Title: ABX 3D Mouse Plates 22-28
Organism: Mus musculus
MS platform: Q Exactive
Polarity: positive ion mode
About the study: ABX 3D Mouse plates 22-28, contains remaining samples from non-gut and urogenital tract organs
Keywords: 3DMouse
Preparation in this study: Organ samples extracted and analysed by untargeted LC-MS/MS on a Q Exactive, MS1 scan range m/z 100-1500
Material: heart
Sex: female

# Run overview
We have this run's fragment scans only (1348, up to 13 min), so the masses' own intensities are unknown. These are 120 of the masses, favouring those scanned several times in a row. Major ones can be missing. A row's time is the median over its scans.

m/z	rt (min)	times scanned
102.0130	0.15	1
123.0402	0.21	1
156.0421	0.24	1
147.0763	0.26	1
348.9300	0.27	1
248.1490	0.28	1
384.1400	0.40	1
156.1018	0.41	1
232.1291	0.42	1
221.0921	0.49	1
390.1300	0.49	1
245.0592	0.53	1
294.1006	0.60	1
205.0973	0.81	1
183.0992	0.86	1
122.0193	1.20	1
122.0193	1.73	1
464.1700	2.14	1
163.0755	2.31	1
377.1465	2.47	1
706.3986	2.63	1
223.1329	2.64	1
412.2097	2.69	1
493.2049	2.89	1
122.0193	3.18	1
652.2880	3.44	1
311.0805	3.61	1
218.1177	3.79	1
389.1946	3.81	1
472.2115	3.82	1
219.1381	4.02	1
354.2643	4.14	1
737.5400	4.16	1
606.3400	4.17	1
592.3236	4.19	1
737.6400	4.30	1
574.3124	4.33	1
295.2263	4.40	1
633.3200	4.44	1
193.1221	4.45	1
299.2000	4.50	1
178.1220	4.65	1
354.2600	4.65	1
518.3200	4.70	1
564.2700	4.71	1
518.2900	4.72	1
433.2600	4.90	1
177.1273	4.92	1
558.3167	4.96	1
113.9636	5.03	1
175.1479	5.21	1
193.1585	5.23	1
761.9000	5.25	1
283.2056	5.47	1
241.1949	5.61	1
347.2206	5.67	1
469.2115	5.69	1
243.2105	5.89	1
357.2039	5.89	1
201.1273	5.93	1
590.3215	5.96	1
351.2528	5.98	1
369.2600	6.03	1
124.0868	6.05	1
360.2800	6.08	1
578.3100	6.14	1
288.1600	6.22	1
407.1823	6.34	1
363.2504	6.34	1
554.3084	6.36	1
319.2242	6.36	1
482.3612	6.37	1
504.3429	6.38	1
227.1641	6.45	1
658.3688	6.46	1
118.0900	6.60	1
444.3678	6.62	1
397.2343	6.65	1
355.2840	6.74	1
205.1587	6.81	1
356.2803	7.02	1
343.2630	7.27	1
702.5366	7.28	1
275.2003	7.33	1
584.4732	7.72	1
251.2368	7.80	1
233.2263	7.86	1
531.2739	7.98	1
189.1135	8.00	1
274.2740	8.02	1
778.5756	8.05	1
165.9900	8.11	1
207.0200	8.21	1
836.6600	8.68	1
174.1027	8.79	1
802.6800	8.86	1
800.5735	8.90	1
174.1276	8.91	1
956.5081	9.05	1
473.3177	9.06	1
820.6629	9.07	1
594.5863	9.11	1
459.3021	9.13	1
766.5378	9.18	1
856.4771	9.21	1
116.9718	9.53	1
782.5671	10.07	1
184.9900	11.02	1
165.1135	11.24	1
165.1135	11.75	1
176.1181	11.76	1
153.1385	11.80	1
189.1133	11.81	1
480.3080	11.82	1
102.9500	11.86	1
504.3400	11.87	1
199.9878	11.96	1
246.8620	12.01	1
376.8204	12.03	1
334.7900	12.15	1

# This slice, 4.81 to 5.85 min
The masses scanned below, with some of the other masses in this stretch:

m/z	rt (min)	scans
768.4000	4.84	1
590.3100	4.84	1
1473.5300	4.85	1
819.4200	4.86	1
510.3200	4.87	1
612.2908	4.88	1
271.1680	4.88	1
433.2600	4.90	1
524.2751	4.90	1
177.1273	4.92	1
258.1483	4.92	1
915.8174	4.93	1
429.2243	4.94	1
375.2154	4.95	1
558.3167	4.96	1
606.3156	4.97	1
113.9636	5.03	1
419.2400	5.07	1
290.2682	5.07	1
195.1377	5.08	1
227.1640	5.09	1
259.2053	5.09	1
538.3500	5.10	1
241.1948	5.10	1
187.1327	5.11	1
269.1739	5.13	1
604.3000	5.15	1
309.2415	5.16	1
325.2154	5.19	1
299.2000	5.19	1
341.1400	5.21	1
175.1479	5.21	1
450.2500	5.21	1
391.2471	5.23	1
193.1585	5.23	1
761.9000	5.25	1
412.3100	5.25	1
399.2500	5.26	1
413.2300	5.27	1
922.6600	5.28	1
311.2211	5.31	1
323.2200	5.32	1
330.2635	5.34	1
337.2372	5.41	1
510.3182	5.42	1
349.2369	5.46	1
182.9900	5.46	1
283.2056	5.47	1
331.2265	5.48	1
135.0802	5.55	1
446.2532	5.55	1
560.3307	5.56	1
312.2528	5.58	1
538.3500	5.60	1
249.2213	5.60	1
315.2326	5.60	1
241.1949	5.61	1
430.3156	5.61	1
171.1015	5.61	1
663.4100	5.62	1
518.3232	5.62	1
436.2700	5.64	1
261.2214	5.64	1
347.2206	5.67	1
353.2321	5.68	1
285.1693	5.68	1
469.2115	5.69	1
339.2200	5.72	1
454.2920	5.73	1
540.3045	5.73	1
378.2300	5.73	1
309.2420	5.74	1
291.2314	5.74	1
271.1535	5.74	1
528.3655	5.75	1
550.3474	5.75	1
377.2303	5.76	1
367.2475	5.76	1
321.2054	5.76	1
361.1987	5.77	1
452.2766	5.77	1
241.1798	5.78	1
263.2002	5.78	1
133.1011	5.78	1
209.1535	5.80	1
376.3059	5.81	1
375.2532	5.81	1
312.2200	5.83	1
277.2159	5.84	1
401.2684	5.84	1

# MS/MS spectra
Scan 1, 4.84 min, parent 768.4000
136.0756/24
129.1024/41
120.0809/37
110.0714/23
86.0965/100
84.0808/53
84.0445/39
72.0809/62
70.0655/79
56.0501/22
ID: By mass alone: 136.0756 C8H10NO+, 129.1024 C6H13N2O+, 120.0809 C8H10N+, 110.0714 C5H8N3+, 86.0965 C5H12N+, 84.0808 C5H10N+, 84.0445 C4H6NO+, 72.0809 C4H10N+, 70.0655 C4H8N+, 56.0501 C3H6N+. Often a marker: 136.0756 (tyrosine immonium), 120.0809 (phenylalanine immonium), 110.0714 (histidine immonium); isomers are possible.

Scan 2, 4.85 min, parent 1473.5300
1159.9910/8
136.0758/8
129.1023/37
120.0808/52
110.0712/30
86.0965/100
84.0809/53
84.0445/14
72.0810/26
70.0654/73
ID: By mass alone: 136.0758 C8H10NO+, 129.1023 C6H13N2O+, 120.0808 C8H10N+, 110.0712 C5H8N3+, 86.0965 C5H12N+, 84.0809 C5H10N+, 84.0445 C4H6NO+, 72.0810 C4H10N+, 70.0654 C4H8N+. Often a marker: 120.0808 (phenylalanine immonium), 110.0712 (histidine immonium), 84.0809 (lysine or pipecolate immonium); isomers are possible.

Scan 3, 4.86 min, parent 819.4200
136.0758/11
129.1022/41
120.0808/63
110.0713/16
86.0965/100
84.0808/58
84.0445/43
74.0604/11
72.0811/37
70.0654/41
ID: By mass alone: 136.0758 C8H10NO+, 129.1022 C6H13N2O+, 120.0808 C8H10N+, 110.0713 C5H8N3+, 86.0965 C5H12N+, 84.0808 C5H10N+, 84.0445 C4H6NO+, 74.0604 C3H8NO+, 72.0811 C4H10N+, 70.0654 C4H8N+. Often a marker: 120.0808 (phenylalanine immonium), 110.0713 (histidine immonium), 84.0808 (lysine or pipecolate immonium); isomers are possible.

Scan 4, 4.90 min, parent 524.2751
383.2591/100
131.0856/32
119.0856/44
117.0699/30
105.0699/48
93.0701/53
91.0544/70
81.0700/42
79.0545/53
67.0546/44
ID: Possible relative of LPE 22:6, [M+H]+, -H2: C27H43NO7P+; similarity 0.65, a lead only. Candidate ion formulas, none certain: C29H38N3O6+, score 0.35; C27H43NO7P+, score 0.09. By mass alone: 131.0856 C10H11+, 119.0856 C9H11+, 117.0699 C9H9+, 105.0699 C8H9+, 93.0701 C7H9+, 91.0544 C7H7+, 81.0700 C6H9+, 79.0545 C6H7+, 67.0546 C5H7+. Often a marker: 91.0544 (benzyl or tropylium); isomers are possible.

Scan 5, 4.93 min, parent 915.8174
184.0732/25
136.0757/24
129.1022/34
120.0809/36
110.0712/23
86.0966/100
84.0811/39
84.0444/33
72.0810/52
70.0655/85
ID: By mass alone: 136.0757 C8H10NO+, 129.1022 C6H13N2O+, 120.0809 C8H10N+, 110.0712 C5H8N3+, 86.0966 C5H12N+, 84.0811 C5H10N+, 84.0444 C4H6NO+, 72.0810 C4H10N+, 70.0655 C4H8N+. Often a marker: 136.0757 (tyrosine immonium), 120.0809 (phenylalanine immonium), 110.0712 (histidine immonium); isomers are possible.

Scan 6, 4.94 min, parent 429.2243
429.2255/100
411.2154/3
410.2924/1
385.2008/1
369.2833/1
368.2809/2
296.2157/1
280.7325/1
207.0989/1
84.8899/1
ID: Best ion formula, uncertain: C23H34NaO6+.

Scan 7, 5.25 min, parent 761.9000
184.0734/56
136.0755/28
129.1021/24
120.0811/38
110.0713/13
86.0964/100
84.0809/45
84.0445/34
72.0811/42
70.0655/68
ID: By mass alone: 136.0755 C8H10NO+, 129.1021 C6H13N2O+, 120.0811 C8H10N+, 110.0713 C5H8N3+, 86.0964 C5H12N+, 84.0809 C5H10N+, 84.0445 C4H6NO+, 72.0811 C4H10N+, 70.0655 C4H8N+. Often a marker: 136.0755 (tyrosine immonium), 120.0811 (phenylalanine immonium), 84.0809 (lysine or pipecolate immonium); isomers are possible.

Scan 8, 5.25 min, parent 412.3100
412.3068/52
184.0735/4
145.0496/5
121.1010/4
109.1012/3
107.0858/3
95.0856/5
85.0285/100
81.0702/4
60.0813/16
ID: By mass alone: 85.0285 C4H5O2+, 60.0813 C3H10N+. Often a marker: 85.0285 (the acylcarnitine marker); isomers are possible.

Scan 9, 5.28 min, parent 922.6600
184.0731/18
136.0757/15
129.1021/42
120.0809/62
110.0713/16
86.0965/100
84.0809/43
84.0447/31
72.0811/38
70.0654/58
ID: By mass alone: 136.0757 C8H10NO+, 129.1021 C6H13N2O+, 120.0809 C8H10N+, 110.0713 C5H8N3+, 86.0965 C5H12N+, 84.0809 C5H10N+, 84.0447 C4H6NO+, 72.0811 C4H10N+, 70.0654 C4H8N+. Often a marker: 120.0809 (phenylalanine immonium), 110.0713 (histidine immonium), 84.0809 (lysine or pipecolate immonium); isomers are possible.

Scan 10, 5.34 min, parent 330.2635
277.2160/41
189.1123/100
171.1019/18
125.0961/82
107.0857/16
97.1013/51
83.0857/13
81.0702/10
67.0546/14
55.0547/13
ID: Composition C18H36NO4+; not identified further. (p = 1.00). Class: Fatty Acyls.
Peak formulas, by exact mass: 55.0547 C4H7+; 67.0546 C5H7+; 81.0702 C6H9+; 83.0857 C6H11+; 97.1013 C7H13+; 107.0857 C8H11+; 125.0961 C8H13O+; 171.1019 C9H15O3+; 189.1123 C9H17O4+; 277.2160 C18H29O2+ (2 H2O + NH3 lost)

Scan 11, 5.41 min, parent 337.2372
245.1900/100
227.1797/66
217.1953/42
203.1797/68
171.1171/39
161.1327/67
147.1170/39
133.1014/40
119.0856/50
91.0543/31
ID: Composition C20H33O4+; not identified further. (p = 1.00).
Peak formulas, by exact mass: 91.0543 C7H7+; 119.0856 C9H11+; 133.1014 C10H13+; 147.1170 C11H15+; 161.1327 C12H17+; 171.1171 C13H15+; 203.1797 C15H23+; 217.1953 C16H25+; 227.1797 C17H23+; 245.1900 C17H25O+ (C3H8O3 lost)

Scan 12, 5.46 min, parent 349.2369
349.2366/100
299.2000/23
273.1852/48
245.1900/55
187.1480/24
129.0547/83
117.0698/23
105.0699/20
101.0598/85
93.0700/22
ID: Composition C21H33O4+; not identified further. (p = 1.00).
Chance of each structure for C21H34O5 [M+H-H2O]+: CCCCCC(=O)C=CC1C(O)CC2OC(CCCCC(=O)OC)CC21 (0.19); CCCCCC(O)C=CC1C(O)CC(O)C1CC#CCCCC(=O)OC (0.04); CCCCCC=CCC1C(O)CC(O)C1C=CC(=O)CCCC(=O)OC (in silico) (0.03); not listed (0.74)
Peak formulas, by exact mass: 93.0700 C7H9+; 101.0598 C5H9O2+; 105.0699 C8H9+; 117.0698 C9H9+; 129.0547 C6H9O3+; 187.1480 C14H19+; 245.1900 C17H25O+; 273.1852 C18H25O2+ (C3H8O2 lost); 299.2000 C20H27O2+; 349.2366 C21H33O4+ (precursor)

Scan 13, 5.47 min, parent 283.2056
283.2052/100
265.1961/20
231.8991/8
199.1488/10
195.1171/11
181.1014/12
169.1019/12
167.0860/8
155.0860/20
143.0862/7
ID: Composition C20H27O+; not identified further. (p = 0.99).
Peak formulas, by exact mass: 143.0862 C11H11+; 155.0860 C12H11+; 167.0860 C13H11+; 169.1019 C13H13+; 181.1014 C14H13+; 195.1171 C15H15+ (C5H12O lost); 199.1488 C15H19+ (C5H8O lost); 265.1961 C20H25+ (H2O lost); 283.2052 C20H27O+ (precursor)

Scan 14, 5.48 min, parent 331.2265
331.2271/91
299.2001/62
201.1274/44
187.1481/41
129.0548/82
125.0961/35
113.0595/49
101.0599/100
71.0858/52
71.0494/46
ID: Composition C21H31O3+; not identified further. (p = 1.00).
Peak formulas, by exact mass: 71.0494 C4H7O+; 71.0858 C5H11+; 101.0599 C5H9O2+; 113.0595 C6H9O2+; 125.0961 C8H13O+; 129.0548 C6H9O3+; 187.1481 C14H19+; 201.1274 C14H17O+; 299.2001 C20H27O2+ (CH4O lost); 331.2271 C21H31O3+ (precursor)

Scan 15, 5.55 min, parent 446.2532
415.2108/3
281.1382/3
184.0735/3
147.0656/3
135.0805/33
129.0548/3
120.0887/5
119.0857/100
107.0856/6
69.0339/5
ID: C25H36NO6+; most likely C25H32O6 as [M+NH4]+. No structure assigned. (p = 0.90).
Chance of each structure for C25H32O6 [M+NH4]+: Cc1ccc(C2OC(C(O)CO)C3OC(c4ccc(C)c(C)c4)OC(C)C3O2)cc1C (0.13); Cc1ccc(C2OC3COC(c4ccc(C(C)C)cc4)OC3C(C(O)CO)O2)cc1C (0.09); Cc1ccc(C2OCC3OC(c4ccc(C(C)C)cc4)OC(C(O)CO)C3O2)cc1C (0.05); not listed (0.73)
Peak formulas, by exact mass: 69.0339 C4H5O+; 107.0856 C8H11+; 119.0857 C9H11+; 135.0805 C9H11O+

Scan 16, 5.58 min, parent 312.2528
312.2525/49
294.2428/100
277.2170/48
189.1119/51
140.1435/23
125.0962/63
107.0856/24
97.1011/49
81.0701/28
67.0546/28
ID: Composition C18H34NO3+; not identified further. (p = 0.97).
Peak formulas, by exact mass: 67.0546 C5H7+; 81.0701 C6H9+; 97.1011 C7H13+; 107.0856 C8H11+; 125.0962 C8H13O+; 140.1435 C9H18N+; 277.2170 C18H29O2+ (H2O + NH3 lost); 294.2428 C18H32NO2+ (H2O lost); 312.2525 C18H34NO3+ (precursor)

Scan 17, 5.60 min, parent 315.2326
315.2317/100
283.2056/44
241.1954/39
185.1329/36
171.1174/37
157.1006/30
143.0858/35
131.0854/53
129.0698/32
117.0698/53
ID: Composition C21H31O2+; not identified further. (p = 1.00).
Peak formulas, by exact mass: 117.0698 C9H9+; 129.0698 C10H9+; 131.0854 C10H11+; 143.0858 C11H11+; 157.1006 C12H13+; 171.1174 C13H15+; 185.1329 C14H17+; 241.1954 C18H25+ (C3H6O2 lost); 283.2056 C20H27O+ (CH4O lost); 315.2317 C21H31O2+ (precursor)

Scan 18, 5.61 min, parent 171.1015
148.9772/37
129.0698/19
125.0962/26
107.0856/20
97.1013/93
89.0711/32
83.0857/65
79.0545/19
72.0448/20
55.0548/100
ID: Composition C9H15O3+; not identified further. (p = 1.00). Class: Lactones.
Peak formulas, by exact mass: 55.0548 C4H7+; 79.0545 C6H7+ (C3H8O3 lost); 83.0857 C6H11+ (C3H4O3 lost); 97.1013 C7H13+ (C2H2O3 lost); 107.0856 C8H11+ (CH2O2 + H2O lost); 125.0962 C8H13O+ (CH2O2 lost)

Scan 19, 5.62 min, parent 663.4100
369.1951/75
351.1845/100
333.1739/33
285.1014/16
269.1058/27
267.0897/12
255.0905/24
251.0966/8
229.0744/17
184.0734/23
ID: Candidate ion formulas, none certain: C29H65N2O10P2+, score 0.35.

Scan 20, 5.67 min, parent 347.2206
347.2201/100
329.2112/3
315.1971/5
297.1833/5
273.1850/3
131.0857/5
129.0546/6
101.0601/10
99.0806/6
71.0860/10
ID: Composition C21H31O4+; not identified further. (p = 0.99).
Peak formulas, by exact mass: 71.0860 C5H11+; 99.0806 C6H11O+; 101.0601 C5H9O2+; 129.0546 C6H9O3+; 131.0857 C10H11+; 273.1850 C18H25O2+ (C3H6O2 lost); 329.2112 C21H29O3+ (H2O lost); 347.2201 C21H31O4+ (precursor)

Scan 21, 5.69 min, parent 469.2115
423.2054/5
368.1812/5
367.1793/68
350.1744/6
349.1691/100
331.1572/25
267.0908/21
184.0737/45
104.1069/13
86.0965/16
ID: Formula only (level 4): C29H28N2O4, [M+H]+.
Peak formulas, by exact mass: 86.0965 C5H12N+; 104.1069 C5H14NO+; 267.0908 C19H11N2+; 331.1572 C22H21NO2+•; 349.1691 C25H21N2+; 367.1793 C25H23N2O+; 423.2054 C28H27N2O2+ (CH2O2 lost)

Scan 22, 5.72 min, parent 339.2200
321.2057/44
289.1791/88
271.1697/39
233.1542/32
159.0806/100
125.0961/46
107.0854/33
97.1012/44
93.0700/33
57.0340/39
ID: By mass alone: 125.0961 C8H13O+, 107.0854 C8H11+, 97.1012 C7H13+, 93.0700 C7H9+, 57.0340 C3H5O+.

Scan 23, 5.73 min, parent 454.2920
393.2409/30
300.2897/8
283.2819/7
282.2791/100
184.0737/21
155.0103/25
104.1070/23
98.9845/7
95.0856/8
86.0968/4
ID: Likely the lipid LPE 16:0 (C21H44NO7P, [M+H]+). (p = 0.80).
Peak formulas, by exact mass: 86.0968 C5H12N+; 95.0856 C7H11+; 98.9845 H4O4P+; 104.1070 C5H14NO+; 155.0103 C3H8O5P+; 184.0737 C5H15NO4P+; 282.2791 C18H36NO+; 300.2897 C18H38NO2+; 393.2409 C19H38O6P+ (C2H7NO lost)

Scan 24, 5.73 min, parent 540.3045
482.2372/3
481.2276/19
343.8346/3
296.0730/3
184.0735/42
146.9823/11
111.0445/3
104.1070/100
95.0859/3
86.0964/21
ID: C26H48NNaO7P+; most likely C26H48NO7P as [M+Na]+. No structure assigned. (p = 0.95). Class: Glycerophospholipids.
Peak formulas, by exact mass: 86.0964 C5H12N+; 104.1070 C5H14NO+; 146.9823 C2H5NaO4P+

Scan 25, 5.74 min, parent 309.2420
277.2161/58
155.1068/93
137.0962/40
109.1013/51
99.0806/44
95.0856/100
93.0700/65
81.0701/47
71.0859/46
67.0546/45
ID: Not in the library, but it fragments like FA 18:2;O offset by +12.0000 = +C. (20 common, 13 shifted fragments) Ion C19H33O3+, neutral C19H32O3. The link is tentative.
Peak formulas, by exact mass: 67.0546 C5H7+; 71.0859 C5H11+; 81.0701 C6H9+; 93.0700 C7H9+; 95.0856 C7H11+; 99.0806 C6H11O+; 109.1013 C8H13+; 137.0962 C9H13O+

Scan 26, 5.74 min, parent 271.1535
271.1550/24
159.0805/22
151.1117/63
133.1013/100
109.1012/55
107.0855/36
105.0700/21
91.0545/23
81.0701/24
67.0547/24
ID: Composition C14H23O5+; not identified further. (p = 0.98).
Peak formulas, by exact mass: 67.0547 C5H7+; 81.0701 C6H9+; 91.0545 C7H7+; 105.0700 C8H9+; 107.0855 C8H11+; 109.1012 C8H13+; 133.1013 C10H13+; 151.1117 C10H15O+; 159.0805 C11H11O+; 271.1550 C14H23O5+ (precursor)

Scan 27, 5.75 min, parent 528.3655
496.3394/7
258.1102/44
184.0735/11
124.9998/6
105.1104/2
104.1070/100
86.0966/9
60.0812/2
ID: Candidate ion formulas, none certain: C25H55NO8P+, score 0.87; C30H51NNaO5+, score 0.11. If right, neutral C25H54NO8P, [M+H]+. Assuming C25H55NO8P+: fragment formulas: 496.3394 C24H51NO7P+, 258.1102 C8H21NO6P+, 184.0735 C5H15NO4P+, 124.9998 C2H6O4P+, 104.1070 C5H14NO+, 86.0966 C5H12N+.

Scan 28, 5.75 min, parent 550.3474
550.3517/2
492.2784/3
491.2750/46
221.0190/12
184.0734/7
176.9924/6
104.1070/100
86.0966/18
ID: Candidate ion formulas, none certain: C25H54NNaO8P+, score 0.85. If right, neutral C25H54NO8P, [M+Na]+. Assuming C25H54NNaO8P+: assigned product ions: 491.2750 C22H45NaO8P+, 221.0190 C5H11NaO6P+, 176.9924 C3H7NaO5P+, 104.1070 C5H14NO+, 86.0966 C5H12N+. Neutral losses: C3H9N to 491.2750.

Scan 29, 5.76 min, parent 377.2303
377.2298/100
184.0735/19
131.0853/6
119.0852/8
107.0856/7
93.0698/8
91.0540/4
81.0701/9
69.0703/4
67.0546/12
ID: By mass alone: 131.0853 C10H11+, 119.0852 C9H11+, 107.0856 C8H11+, 93.0698 C7H9+, 91.0540 C7H7+, 81.0701 C6H9+, 69.0703 C5H9+, 67.0546 C5H7+. Often a marker: 91.0540 (benzyl or tropylium); isomers are possible.

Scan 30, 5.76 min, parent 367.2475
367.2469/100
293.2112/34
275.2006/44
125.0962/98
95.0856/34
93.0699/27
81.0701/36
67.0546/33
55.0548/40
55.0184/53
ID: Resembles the [M+H-H2O]+ spectrum of FA 18:2;O3 (m/z 311.2217); the precursor differs by +C3H4O. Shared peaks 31, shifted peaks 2. Ion formula C21H35O5+. The scaffold is a hypothesis.
Peak formulas, by exact mass: 55.0548 C4H7+; 67.0546 C5H7+; 81.0701 C6H9+; 93.0699 C7H9+; 95.0856 C7H11+; 125.0962 C8H13O+; 275.2006 C18H27O2+ (C3H8O3 lost); 293.2112 C18H29O3+ (C3H6O2 lost); 367.2469 C21H35O5+ (precursor)

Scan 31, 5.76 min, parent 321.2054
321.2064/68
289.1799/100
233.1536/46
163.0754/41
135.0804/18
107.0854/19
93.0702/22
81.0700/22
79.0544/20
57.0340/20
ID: C19H29O4+; most likely C19H28O4 as [M+H]+. No structure assigned. (p = 0.77).
Chance of each structure for C19H28O4 [M+H]+: CCC1=C(C=CC(=O)CCCCCCCC(=O)OC)CCC1=O (0.34); not listed (0.66)
Peak formulas, by exact mass: 57.0340 C3H5O+; 79.0544 C6H7+; 81.0700 C6H9+; 93.0702 C7H9+; 107.0854 C8H11+; 135.0804 C9H11O+; 163.0754 C10H11O2+; 233.1536 C15H21O2+ (C4H8O2 lost); 289.1799 C18H25O3+ (CH4O lost); 321.2064 C19H29O4+ (precursor)

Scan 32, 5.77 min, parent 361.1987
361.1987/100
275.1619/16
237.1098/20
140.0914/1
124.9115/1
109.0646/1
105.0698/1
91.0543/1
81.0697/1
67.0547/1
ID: C19H30NaO5+; most likely C19H30O5 as [M+Na]+. No structure assigned. (p = 0.94).
Peak formulas, by exact mass: 67.0547 C5H7+; 81.0697 C6H9+; 91.0543 C7H7+; 105.0698 C8H9+; 109.0646 C7H9O+; 237.1098 C11H18NaO4+; 275.1619 C15H24NaO3+ (C4H6O2 lost); 361.1987 C19H30NaO5+ (precursor)

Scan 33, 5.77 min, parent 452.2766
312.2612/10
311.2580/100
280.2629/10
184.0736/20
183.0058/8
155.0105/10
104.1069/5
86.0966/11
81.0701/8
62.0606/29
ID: Composition C21H43NO7P+; not identified further. (p = 1.00). Class: Glycerophospholipids.
Peak formulas, by exact mass: 62.0606 C2H8NO+; 81.0701 C6H9+; 86.0966 C5H12N+; 104.1069 C5H14NO+; 155.0105 C3H8O5P+; 183.0058 C4H8O6P+; 184.0736 C5H15NO4P+; 280.2629 C18H34NO+; 311.2580 C19H35O3+

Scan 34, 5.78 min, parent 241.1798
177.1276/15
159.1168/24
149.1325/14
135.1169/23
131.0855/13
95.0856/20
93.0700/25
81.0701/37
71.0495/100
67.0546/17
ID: C14H25O3+; most likely C14H24O3 as [M+H]+. No structure assigned. (p = 0.86).
Chance of each structure for C14H24O3 [M+H]+: methyl 12-methoxydodeca-9,11-dienoate, COC=CC=CCCCCCCCC(=O)OC (0.21); not listed (0.79)
Peak formulas, by exact mass: 67.0546 C5H7+; 71.0495 C4H7O+; 81.0701 C6H9+; 93.0700 C7H9+; 95.0856 C7H11+; 131.0855 C10H11+; 135.1169 C10H15+; 149.1325 C11H17+ (C3H8O3 lost); 159.1168 C12H15+; 177.1276 C12H17O+

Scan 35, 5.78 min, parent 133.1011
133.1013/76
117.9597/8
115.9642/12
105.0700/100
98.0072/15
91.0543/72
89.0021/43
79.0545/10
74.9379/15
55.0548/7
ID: Composition C10H13+; not identified further. (p = 1.00).
Peak formulas, by exact mass: 55.0548 C4H7+ (C6H6 lost); 79.0545 C6H7+ (C4H6 lost); 91.0543 C7H7+ (C3H6 lost); 105.0700 C8H9+ (C2H4 lost); 133.1013 C10H13+ (precursor)

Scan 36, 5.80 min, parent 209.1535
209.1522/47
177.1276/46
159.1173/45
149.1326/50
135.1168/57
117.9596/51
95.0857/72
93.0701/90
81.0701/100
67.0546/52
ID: Composition C13H21O2+; not identified further. (p = 1.00).
Peak formulas, by exact mass: 67.0546 C5H7+; 81.0701 C6H9+; 93.0701 C7H9+; 95.0857 C7H11+; 135.1168 C10H15+ (C3H6O2 lost); 149.1326 C11H17+ (C2H4O2 lost); 159.1173 C12H15+; 177.1276 C12H17O+ (CH4O lost); 209.1522 C13H21O2+ (precursor)

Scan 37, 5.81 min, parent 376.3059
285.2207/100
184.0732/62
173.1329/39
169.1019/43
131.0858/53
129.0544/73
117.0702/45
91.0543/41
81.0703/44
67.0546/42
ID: By mass alone: 173.1329 C13H17+, 169.1019 C13H13+, 131.0858 C10H11+, 117.0702 C9H9+, 91.0543 C7H7+, 81.0703 C6H9+, 67.0546 C5H7+. Often a marker: 91.0543 (benzyl or tropylium); isomers are possible.

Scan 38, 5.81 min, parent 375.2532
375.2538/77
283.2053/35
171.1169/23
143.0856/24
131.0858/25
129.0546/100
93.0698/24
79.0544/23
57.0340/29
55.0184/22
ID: Composition C23H35O4+; not identified further. (p = 0.99).
Peak formulas, by exact mass: 55.0184 C3H3O+; 57.0340 C3H5O+; 79.0544 C6H7+; 93.0698 C7H9+; 129.0546 C6H9O3+; 131.0858 C10H11+; 143.0856 C11H11+; 171.1169 C13H15+; 283.2053 C20H27O+ (C3H8O3 lost); 375.2538 C23H35O4+ (precursor)

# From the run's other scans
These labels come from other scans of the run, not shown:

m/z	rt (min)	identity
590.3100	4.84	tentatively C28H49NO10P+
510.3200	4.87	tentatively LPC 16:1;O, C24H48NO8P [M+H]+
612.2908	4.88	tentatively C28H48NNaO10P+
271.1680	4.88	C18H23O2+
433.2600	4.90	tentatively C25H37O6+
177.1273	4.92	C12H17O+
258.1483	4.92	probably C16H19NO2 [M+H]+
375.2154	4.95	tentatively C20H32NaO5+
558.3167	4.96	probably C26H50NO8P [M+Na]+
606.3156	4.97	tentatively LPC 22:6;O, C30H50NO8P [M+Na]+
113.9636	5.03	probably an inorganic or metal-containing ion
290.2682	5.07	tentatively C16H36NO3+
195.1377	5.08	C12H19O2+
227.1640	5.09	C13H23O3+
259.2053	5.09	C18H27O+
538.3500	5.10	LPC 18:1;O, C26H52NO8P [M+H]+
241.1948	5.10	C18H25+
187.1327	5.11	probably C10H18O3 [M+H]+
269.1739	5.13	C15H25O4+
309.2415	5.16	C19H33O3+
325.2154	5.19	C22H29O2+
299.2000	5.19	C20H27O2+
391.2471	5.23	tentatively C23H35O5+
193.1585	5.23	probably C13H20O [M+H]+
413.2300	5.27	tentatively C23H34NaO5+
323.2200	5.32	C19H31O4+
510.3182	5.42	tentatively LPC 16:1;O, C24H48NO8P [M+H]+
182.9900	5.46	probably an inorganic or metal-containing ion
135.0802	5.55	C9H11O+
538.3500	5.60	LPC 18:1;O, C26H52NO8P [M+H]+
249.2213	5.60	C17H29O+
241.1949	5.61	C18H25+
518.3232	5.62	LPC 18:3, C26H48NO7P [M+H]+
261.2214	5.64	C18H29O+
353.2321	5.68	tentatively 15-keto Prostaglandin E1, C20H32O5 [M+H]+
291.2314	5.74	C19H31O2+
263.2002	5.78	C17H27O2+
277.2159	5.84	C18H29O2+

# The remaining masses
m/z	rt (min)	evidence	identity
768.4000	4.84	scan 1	unknown
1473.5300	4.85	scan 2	unknown
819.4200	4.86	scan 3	unknown
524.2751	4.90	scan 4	unknown
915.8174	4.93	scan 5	unknown
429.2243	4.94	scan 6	tentatively C23H34NaO6+
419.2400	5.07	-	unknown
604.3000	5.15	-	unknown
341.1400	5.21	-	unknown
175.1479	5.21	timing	probably [M+H-H2O]+ of the molecule that gives 193.1585 (C13H20O)
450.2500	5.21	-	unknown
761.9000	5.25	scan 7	unknown
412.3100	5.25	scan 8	unknown
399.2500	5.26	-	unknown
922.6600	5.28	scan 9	unknown
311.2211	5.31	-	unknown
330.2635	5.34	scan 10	C18H36NO4+
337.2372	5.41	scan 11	C20H33O4+
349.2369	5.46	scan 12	C21H33O4+
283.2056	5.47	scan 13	C20H27O+
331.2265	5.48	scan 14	C21H31O3+
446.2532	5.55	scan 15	probably C25H32O6 [M+NH4]+
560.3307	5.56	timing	probably [M+Na]+ of the molecule that gives 538.3500 (LPC 18:1;O)
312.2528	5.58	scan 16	C18H34NO3+
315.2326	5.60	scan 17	C21H31O2+
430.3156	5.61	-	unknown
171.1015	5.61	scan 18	C9H15O3+
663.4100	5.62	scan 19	unknown
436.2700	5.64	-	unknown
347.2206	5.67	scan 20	C21H31O4+
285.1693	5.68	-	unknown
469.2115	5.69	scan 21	probably C29H28N2O4 [M+H]+
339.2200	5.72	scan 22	unknown
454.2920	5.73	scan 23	likely LPE 16:0, C21H44NO7P [M+H]+
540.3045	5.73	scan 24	probably C26H48NO7P [M+Na]+
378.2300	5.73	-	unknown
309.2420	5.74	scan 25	C19H33O3+
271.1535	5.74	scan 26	C14H23O5+
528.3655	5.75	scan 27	unknown
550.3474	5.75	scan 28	unknown
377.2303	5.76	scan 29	unknown
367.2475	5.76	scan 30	C21H35O5+
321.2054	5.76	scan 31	probably C19H28O4 [M+H]+
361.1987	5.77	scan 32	probably C19H30O5 [M+Na]+
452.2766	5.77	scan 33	C21H43NO7P+
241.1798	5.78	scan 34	probably C14H24O3 [M+H]+
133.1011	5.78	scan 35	C10H13+
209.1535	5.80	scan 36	C13H21O2+
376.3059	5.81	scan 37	unknown
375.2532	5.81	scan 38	C23H35O4+
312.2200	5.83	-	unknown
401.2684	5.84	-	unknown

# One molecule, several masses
- At 5.23 min, 2 masses probably come from one molecule, C13H20O: 193.1585 [M+H]+ and 175.1479 [M+H-H2O]+.
- At 5.60 min, 2 masses probably come from one molecule, LPC 18:1;O (C26H52NO8P): 538.3500 [M+H]+ and 560.3307 [M+Na]+.